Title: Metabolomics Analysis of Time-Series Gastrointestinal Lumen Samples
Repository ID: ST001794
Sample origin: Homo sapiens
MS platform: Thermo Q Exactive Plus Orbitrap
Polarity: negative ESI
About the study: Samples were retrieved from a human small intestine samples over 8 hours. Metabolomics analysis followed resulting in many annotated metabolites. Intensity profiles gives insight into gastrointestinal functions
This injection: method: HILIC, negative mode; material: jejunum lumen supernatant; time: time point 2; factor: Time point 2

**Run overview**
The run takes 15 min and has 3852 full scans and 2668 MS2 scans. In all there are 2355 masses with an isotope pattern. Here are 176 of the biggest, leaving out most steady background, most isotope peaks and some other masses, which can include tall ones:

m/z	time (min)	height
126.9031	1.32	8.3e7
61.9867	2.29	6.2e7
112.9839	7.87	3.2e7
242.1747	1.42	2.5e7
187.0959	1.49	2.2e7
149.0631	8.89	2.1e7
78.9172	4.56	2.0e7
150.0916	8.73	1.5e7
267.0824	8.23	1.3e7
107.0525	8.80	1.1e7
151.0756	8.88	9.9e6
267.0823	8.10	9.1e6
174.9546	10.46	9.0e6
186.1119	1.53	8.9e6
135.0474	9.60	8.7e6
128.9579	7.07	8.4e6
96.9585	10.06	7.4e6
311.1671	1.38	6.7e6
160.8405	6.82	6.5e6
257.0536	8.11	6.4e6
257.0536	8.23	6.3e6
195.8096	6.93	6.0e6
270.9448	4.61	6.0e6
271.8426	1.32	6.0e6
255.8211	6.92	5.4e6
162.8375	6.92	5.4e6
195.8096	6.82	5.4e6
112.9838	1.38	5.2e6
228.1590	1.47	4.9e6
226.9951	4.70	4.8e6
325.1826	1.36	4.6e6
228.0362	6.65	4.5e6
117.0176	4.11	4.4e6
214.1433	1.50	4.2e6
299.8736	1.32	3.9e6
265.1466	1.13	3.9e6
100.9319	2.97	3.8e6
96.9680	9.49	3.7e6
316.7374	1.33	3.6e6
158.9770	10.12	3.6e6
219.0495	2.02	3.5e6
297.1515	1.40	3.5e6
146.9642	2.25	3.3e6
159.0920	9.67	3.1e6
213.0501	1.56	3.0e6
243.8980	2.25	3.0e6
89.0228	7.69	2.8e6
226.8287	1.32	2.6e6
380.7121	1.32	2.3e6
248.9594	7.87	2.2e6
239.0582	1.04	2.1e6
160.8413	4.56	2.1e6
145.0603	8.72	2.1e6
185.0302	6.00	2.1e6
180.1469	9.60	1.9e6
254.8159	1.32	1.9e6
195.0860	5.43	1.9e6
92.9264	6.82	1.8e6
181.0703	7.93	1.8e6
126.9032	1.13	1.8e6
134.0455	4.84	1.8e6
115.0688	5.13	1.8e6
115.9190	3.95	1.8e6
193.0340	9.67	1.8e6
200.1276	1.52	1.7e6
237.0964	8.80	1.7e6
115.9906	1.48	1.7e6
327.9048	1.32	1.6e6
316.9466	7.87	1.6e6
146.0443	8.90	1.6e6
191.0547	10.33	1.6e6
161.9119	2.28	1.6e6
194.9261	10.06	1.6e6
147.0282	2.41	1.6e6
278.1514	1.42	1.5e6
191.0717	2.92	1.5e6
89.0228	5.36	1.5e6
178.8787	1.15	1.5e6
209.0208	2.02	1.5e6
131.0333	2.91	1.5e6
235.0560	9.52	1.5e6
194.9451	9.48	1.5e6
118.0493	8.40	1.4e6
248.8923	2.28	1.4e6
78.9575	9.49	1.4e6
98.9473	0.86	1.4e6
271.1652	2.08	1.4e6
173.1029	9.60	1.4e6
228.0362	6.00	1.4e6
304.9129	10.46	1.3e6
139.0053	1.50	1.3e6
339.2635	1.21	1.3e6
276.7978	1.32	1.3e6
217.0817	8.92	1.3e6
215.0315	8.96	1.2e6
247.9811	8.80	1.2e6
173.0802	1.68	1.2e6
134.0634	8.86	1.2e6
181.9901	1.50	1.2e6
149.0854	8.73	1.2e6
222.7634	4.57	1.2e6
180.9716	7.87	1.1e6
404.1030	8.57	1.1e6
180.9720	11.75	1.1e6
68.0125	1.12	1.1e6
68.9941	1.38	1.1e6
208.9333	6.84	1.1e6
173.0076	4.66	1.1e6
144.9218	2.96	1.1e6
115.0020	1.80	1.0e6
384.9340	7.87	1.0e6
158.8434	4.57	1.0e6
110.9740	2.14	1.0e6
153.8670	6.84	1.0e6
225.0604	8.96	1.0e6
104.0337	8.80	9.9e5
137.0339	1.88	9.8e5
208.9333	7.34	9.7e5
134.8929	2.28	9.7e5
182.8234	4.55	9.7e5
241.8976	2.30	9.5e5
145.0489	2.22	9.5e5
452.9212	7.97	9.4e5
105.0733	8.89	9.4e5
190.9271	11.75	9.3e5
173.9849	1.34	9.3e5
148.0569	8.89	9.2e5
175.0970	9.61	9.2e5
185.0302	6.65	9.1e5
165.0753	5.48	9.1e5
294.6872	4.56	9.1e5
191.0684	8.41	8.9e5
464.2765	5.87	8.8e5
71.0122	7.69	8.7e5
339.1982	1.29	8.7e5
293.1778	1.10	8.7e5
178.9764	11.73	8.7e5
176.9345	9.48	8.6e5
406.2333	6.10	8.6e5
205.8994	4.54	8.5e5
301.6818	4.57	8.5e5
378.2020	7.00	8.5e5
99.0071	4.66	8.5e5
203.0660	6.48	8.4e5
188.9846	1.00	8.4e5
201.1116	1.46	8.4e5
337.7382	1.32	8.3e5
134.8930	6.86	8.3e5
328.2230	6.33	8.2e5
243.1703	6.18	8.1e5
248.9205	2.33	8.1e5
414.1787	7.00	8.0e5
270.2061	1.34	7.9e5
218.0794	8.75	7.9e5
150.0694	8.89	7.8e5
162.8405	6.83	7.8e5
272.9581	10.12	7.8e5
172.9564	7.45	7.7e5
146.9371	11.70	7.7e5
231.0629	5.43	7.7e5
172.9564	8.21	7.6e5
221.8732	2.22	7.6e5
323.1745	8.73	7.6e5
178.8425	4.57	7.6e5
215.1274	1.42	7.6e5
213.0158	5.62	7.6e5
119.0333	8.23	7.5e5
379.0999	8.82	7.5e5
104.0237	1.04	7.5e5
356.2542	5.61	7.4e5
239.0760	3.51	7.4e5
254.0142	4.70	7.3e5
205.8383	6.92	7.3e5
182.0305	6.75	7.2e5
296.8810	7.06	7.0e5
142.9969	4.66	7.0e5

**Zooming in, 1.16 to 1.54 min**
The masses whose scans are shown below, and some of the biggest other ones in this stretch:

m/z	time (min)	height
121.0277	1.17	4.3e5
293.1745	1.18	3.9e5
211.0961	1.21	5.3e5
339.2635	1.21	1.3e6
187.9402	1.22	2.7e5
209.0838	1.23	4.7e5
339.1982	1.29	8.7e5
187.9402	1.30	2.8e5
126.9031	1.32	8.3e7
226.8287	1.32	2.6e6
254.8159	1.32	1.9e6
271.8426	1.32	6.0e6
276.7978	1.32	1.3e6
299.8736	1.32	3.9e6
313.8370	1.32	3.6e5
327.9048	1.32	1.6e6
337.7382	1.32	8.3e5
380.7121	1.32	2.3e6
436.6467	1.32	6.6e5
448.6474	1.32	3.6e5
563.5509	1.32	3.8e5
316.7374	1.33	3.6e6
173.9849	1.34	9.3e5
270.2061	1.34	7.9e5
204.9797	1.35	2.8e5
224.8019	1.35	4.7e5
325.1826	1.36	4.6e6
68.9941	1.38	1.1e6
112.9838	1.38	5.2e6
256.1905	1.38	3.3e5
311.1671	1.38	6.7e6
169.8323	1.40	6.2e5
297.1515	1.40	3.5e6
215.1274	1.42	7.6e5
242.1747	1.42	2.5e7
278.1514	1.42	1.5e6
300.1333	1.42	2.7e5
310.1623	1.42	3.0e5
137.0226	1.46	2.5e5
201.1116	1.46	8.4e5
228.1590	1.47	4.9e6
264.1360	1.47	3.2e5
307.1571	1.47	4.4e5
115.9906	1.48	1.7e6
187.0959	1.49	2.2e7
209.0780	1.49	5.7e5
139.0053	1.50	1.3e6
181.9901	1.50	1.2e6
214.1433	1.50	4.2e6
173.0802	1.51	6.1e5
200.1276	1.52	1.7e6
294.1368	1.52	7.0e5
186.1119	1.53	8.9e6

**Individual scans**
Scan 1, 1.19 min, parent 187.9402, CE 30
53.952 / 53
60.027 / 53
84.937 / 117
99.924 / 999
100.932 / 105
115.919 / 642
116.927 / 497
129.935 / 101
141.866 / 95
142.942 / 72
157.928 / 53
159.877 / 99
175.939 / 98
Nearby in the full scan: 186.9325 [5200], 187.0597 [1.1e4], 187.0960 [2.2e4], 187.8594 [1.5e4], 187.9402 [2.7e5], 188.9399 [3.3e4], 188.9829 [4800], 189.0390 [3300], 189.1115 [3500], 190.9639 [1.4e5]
Reads as inorganic or metal-containing ion. (p = 0.80)

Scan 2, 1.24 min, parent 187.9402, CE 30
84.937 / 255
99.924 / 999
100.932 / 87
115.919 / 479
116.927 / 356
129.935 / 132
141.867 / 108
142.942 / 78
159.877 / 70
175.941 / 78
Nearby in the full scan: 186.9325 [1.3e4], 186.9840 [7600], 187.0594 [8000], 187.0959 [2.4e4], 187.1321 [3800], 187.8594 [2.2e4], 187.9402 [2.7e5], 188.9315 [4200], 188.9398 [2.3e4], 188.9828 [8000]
Reads as inorganic or metal-containing ion. (p = 0.80)

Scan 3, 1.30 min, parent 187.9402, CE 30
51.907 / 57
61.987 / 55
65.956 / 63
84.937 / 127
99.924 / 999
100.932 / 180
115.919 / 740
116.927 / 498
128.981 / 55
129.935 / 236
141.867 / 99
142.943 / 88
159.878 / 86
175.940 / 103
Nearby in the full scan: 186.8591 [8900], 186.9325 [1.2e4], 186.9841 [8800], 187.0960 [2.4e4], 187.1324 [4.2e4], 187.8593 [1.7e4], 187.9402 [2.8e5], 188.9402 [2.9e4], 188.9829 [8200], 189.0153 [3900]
Reads as inorganic or metal-containing ion. (p = 0.80)

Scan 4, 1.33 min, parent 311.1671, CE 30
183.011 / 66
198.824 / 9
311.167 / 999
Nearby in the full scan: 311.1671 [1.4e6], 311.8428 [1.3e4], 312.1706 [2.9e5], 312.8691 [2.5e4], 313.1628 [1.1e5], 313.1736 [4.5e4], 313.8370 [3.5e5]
C17H27O3S-; most likely C17H28O3S as [M-H]-. No structure assigned. (p = 0.93). Likely class: Benzene and substituted derivatives. A better scan would help confirm this.
Structure candidates for C17H28O3S [M-H]-, most likely first:
4-undecan-2-ylbenzenesulfonic acid, CCCCCCCCCC(C)c1ccc(S(=O)(=O)O)cc1: 17%
not listed: 83%
Peak assignments:
m/z 183.011 C8H7O3S-
m/z 311.167 C17H27O3S- precursor

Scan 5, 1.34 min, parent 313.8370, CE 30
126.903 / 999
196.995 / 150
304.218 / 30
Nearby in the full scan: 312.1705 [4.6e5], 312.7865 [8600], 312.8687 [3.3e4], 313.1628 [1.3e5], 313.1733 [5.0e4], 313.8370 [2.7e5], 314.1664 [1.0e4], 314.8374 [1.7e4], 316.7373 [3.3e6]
Reads as inorganic or metal-containing ion. (p = 0.65)

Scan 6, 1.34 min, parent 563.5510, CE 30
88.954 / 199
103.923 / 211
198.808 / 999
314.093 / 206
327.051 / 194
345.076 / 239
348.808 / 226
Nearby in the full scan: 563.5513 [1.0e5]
Reads as inorganic or metal-containing ion. (p = 0.65)

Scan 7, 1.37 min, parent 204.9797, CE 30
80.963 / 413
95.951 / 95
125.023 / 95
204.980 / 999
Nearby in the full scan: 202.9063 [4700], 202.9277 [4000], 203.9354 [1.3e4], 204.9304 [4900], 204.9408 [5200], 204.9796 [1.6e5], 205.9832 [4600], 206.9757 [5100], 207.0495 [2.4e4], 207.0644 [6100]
C6H5O6S-; most likely C6H6O6S as [M-H]-. No structure assigned. (p = 0.80).
Structure candidates for C6H6O6S [M-H]-, most likely first:
Pyrogallol-1-O-sulphate, O=S(=O)(O)Oc1cccc(O)c1O: 11%
Pyrogallol-2-O-sulfate, O=S(=O)(O)Oc1c(O)cccc1O: 6%
not listed: 83%
Peak assignments:
m/z 80.963 HO3S-
m/z 125.023 C6H5O3-
m/z 204.980 C6H5O6S- precursor

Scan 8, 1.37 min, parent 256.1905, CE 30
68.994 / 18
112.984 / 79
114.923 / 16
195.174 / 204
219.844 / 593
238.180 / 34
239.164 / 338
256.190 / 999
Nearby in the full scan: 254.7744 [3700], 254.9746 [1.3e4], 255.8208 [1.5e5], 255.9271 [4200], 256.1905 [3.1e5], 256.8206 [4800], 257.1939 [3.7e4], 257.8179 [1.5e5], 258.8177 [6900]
Best ion formula, uncertain: C14H26NO3-.

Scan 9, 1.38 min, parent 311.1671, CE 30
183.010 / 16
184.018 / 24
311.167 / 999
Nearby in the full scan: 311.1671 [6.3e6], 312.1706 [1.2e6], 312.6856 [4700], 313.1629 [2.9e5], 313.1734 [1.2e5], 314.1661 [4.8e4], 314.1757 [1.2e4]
C17H27O3S-; most likely C17H28O3S as [M-H]-. No structure assigned. (p = 0.99). Likely class: Benzene and substituted derivatives.
Structure candidates for C17H28O3S [M-H]-, most likely first:
4-undecan-2-ylbenzenesulfonic acid, CCCCCCCCCC(C)c1ccc(S(=O)(=O)O)cc1: 19%
not listed: 81%
Peak assignments:
m/z 183.010 C8H7O3S-
m/z 311.167 C17H27O3S- precursor

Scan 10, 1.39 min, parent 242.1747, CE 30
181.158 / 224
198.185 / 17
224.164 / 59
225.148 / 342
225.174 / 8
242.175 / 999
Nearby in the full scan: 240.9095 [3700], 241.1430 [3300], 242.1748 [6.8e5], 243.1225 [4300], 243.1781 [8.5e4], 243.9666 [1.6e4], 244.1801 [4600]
Composition C13H24NO3-; not identified further. (p = 1.00). Likely class: Fatty Acyls.
Peak assignments:
m/z 181.158 C12H21O-
m/z 198.185 C12H24NO-
m/z 224.164 C13H22NO2-
m/z 225.148 C13H21O3-
m/z 242.175 C13H24NO3- precursor

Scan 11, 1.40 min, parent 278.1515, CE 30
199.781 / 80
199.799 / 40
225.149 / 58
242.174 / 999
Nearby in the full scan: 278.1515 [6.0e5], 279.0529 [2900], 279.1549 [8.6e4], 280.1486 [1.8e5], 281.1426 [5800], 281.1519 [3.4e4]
Elutes with scan 10, and the two masses fit one molecule, C13H25NO3, as [M-H]- there and [M+Cl]- here. That would make the ion C13H25ClNO3-.
Peak assignments:
m/z 242.174 C13H24NO3-

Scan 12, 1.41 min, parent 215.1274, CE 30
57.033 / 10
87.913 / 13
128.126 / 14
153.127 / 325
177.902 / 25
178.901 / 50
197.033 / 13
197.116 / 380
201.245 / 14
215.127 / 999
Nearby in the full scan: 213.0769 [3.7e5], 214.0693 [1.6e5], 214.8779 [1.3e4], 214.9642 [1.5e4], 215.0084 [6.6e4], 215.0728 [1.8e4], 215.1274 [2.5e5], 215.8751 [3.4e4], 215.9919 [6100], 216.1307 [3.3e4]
C11H19O4-; most likely C11H20O4 as [M-H]-. No structure assigned. (p = 0.99).
Structure candidates for C11H20O4 [M-H]-, most likely first:
Undecanedioic acid, O=C(O)CCCCCCCCCC(=O)O: 28%
not listed: 72%
Peak assignments:
m/z 153.127 C10H17O-
m/z 197.116 C11H17O3-
m/z 215.127 C11H19O4- precursor

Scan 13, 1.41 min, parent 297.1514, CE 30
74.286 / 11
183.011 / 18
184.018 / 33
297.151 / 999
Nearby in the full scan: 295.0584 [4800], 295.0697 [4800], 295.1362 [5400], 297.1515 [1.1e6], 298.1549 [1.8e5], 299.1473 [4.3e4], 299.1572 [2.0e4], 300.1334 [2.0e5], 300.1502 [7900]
C16H25O3S-; most likely C16H26O3S as [M-H]-. No structure assigned. (p = 0.99).
Structure candidates for C16H26O3S [M-H]-, most likely first:
4-decan-2-ylbenzenesulfonic acid, CCCCCCCCC(C)c1ccc(S(=O)(=O)O)cc1: 23%
4-decan-3-ylbenzenesulfonic acid, CCCCCCCC(CC)c1ccc(S(=O)(=O)O)cc1: 6%
C10-LAS, CCCCCCC(CCC)c1ccc(S(=O)(=O)O)cc1: 4%
4-decan-5-ylbenzenesulfonic acid, CCCCCC(CCCC)c1ccc(S(=O)(=O)O)cc1: 4%
not listed: 63%
Peak assignments:
m/z 183.011 C8H7O3S-
m/z 297.151 C16H25O3S- precursor

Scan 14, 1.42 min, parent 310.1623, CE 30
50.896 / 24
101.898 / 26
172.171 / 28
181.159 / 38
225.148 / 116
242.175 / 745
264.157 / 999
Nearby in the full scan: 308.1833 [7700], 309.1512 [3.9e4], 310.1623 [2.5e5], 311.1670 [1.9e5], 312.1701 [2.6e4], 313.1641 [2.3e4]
Elutes with scan 10, and the two masses fit one molecule, C13H25NO3, as [M-H]- there and [M-H+HCOONa]- here. From this scan alone: Neutral losses: CH2O2 to 264.157.

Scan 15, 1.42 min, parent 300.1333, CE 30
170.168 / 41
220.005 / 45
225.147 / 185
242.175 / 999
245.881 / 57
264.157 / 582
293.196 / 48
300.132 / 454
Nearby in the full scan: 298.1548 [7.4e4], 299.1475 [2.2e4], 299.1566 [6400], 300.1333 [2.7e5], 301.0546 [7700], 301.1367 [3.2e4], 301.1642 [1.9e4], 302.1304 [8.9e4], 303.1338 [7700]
Best ion formula, uncertain: C13H24ClNNaO3-. Another ion of the same compound would help confirm this. (p = 0.82).
Peak assignments:
m/z 225.147 C13H21O3-
m/z 242.175 C13H24NO3-
m/z 264.157 C13H23NNaO3-
m/z 300.132 C13H24ClNNaO3- precursor

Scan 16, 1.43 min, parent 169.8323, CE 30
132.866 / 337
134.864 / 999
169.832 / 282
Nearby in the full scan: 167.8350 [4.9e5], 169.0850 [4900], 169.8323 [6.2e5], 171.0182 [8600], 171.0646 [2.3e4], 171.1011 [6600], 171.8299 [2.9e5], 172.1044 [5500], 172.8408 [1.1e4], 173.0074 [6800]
Reads as inorganic or metal-containing ion. A better scan would help confirm this. (p = 0.78)

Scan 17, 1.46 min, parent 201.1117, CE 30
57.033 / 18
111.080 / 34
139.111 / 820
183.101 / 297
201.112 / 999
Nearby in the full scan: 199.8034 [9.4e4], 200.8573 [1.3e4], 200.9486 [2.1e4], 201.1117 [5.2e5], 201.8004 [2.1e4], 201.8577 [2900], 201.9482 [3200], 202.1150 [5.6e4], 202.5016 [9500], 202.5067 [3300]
Likely Sebacic acid, O=C(O)CCCCCCCCC(=O)O (C10H18O4, [M-H]-). (p = 0.82). Likely class: Fatty Acyls.
Structure candidates for C10H18O4 [M-H]-, most likely first:
Sebacic acid, O=C(O)CCCCCCCCC(=O)O: 82%
not listed: 18%
Peak assignments:
m/z 111.080 C7H11O-
m/z 139.111 C9H15O-
m/z 183.101 C10H15O3-
m/z 201.112 C10H17O4- precursor

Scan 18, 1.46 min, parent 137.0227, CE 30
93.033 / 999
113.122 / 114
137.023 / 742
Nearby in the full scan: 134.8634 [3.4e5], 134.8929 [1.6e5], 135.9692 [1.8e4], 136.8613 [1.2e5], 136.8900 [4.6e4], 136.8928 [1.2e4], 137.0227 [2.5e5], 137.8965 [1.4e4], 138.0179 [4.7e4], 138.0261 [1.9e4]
Best ion formula, uncertain: C7H5O3-. A better scan would help confirm this. (p = 0.69).
Peak assignments:
m/z 93.033 C6H5O-
m/z 137.023 C7H5O3- precursor

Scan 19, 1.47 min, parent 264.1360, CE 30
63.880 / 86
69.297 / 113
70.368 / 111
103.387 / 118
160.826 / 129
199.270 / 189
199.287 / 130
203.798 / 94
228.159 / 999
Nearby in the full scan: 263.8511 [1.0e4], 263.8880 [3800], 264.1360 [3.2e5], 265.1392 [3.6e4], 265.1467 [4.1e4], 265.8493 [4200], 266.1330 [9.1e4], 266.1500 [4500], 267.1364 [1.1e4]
C12H23ClNO3-; most likely C12H23NO3 as [M+Cl]-. No structure assigned. (p = 0.93). Likely class: Fatty Acyls. Another ion of the same compound would help confirm this.
Peak assignments:
m/z 228.159 C12H22NO3-

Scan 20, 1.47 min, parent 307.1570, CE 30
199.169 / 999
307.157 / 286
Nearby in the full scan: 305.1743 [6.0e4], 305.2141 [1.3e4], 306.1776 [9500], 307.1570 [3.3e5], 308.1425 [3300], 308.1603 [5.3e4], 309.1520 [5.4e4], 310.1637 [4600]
Best ion formula, uncertain: C14H27O5S-. (p = 0.69). Likely class: Organic sulfonic acids and derivatives. A better scan would help confirm this.
Structure candidates for C14H28O5S [M-H]-, most likely first:
Acetic acid, sulfo-, 1-dodecyl ester, CCCCCCCCCCCCOC(=O)CS(=O)(=O)O: 32%
not listed: 68%
Peak assignments:
m/z 199.169 C12H23O2-
m/z 307.157 C14H27O5S- precursor

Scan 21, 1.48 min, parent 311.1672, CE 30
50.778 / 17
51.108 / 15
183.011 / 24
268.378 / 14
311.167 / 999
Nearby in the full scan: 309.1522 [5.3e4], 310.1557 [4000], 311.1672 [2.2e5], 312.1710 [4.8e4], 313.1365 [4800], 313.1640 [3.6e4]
Composition C17H27O3S-; not identified further. A better scan would help confirm this.

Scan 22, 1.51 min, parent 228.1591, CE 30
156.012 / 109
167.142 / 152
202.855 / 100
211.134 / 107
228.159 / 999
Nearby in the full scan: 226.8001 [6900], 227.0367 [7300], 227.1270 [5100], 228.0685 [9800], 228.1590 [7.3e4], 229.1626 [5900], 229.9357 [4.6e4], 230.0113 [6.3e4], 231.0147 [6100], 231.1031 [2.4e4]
Appears at about the same time as scan 19, and the two masses fit one molecule, C12H23NO3, as [M+Cl]- there and [M-H]- here. That would make the ion C12H22NO3-.

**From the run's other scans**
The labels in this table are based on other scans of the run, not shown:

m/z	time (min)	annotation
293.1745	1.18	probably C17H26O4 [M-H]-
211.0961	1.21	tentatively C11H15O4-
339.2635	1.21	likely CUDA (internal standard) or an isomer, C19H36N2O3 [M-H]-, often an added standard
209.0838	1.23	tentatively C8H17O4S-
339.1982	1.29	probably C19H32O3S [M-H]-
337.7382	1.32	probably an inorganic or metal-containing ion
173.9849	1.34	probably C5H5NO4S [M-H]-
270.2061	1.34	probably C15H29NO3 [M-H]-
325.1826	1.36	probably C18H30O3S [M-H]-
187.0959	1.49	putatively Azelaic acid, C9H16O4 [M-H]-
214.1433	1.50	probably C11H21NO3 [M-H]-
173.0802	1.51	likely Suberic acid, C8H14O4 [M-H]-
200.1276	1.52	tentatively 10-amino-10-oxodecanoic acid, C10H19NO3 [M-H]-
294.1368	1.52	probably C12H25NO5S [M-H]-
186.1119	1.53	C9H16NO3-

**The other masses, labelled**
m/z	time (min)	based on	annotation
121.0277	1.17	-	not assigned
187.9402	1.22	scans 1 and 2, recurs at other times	probably an inorganic or metal-containing ion (perhaps background, or a peak's tail)
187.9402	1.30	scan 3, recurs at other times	probably an inorganic or metal-containing ion (perhaps background, or a peak's tail)
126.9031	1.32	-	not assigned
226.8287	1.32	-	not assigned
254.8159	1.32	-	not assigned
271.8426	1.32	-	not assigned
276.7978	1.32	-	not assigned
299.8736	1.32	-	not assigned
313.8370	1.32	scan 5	probably an inorganic or metal-containing ion
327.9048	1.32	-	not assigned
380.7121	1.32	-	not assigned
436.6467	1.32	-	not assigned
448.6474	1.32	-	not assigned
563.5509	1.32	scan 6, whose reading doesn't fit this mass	not assigned
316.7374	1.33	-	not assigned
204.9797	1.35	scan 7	probably C6H6O6S [M-H]-
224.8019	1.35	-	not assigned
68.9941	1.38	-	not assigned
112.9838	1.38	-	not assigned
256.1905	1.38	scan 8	tentatively C14H26NO3-
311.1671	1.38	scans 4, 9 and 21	probably C17H28O3S [M-H]-
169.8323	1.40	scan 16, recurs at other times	probably an inorganic or metal-containing ion (perhaps background, or a peak's tail)
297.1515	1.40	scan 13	probably C16H26O3S [M-H]-
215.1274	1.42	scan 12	probably C11H20O4 [M-H]-
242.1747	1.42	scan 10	C13H24NO3-, which with 278.1514 and 310.1623 fits [M-H]- of C13H25NO3
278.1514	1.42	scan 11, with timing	probably [M+Cl]- of the molecule that gives 242.1747 (C13H25NO3)
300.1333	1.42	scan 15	tentatively C13H24ClNNaO3-
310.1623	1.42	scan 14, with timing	probably [M-H+HCOONa]- of the molecule that gives 242.1747 (C13H25NO3)
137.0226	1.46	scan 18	tentatively C7H5O3-
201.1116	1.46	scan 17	likely Sebacic acid, C10H18O4 [M-H]-
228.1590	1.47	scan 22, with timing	probably [M-H]- of the molecule that gives 264.1360 (C12H23NO3)
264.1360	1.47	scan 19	probably C12H23NO3 [M+Cl]-
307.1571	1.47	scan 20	tentatively C14H27O5S-
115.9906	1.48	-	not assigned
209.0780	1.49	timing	probably [M+Na-2H]- of the molecule that gives 187.0959 (putatively Azelaic acid)
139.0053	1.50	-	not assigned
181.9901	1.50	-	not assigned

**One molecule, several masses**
- At 1.42 min, 3 masses probably come from one molecule, C13H25NO3: 242.1747 [M-H]-, 278.1514 [M+Cl]- and 310.1623 [M-H+HCOONa]-.
- At 1.47 min, 2 masses probably come from one molecule, C12H23NO3: 264.1360 [M+Cl]- and 228.1590 [M-H]-.
- At 1.49 min, 2 masses probably come from one molecule, putatively Azelaic acid (C9H16O4): 187.0959 [M-H]- and 209.0780 [M+Na-2H]-.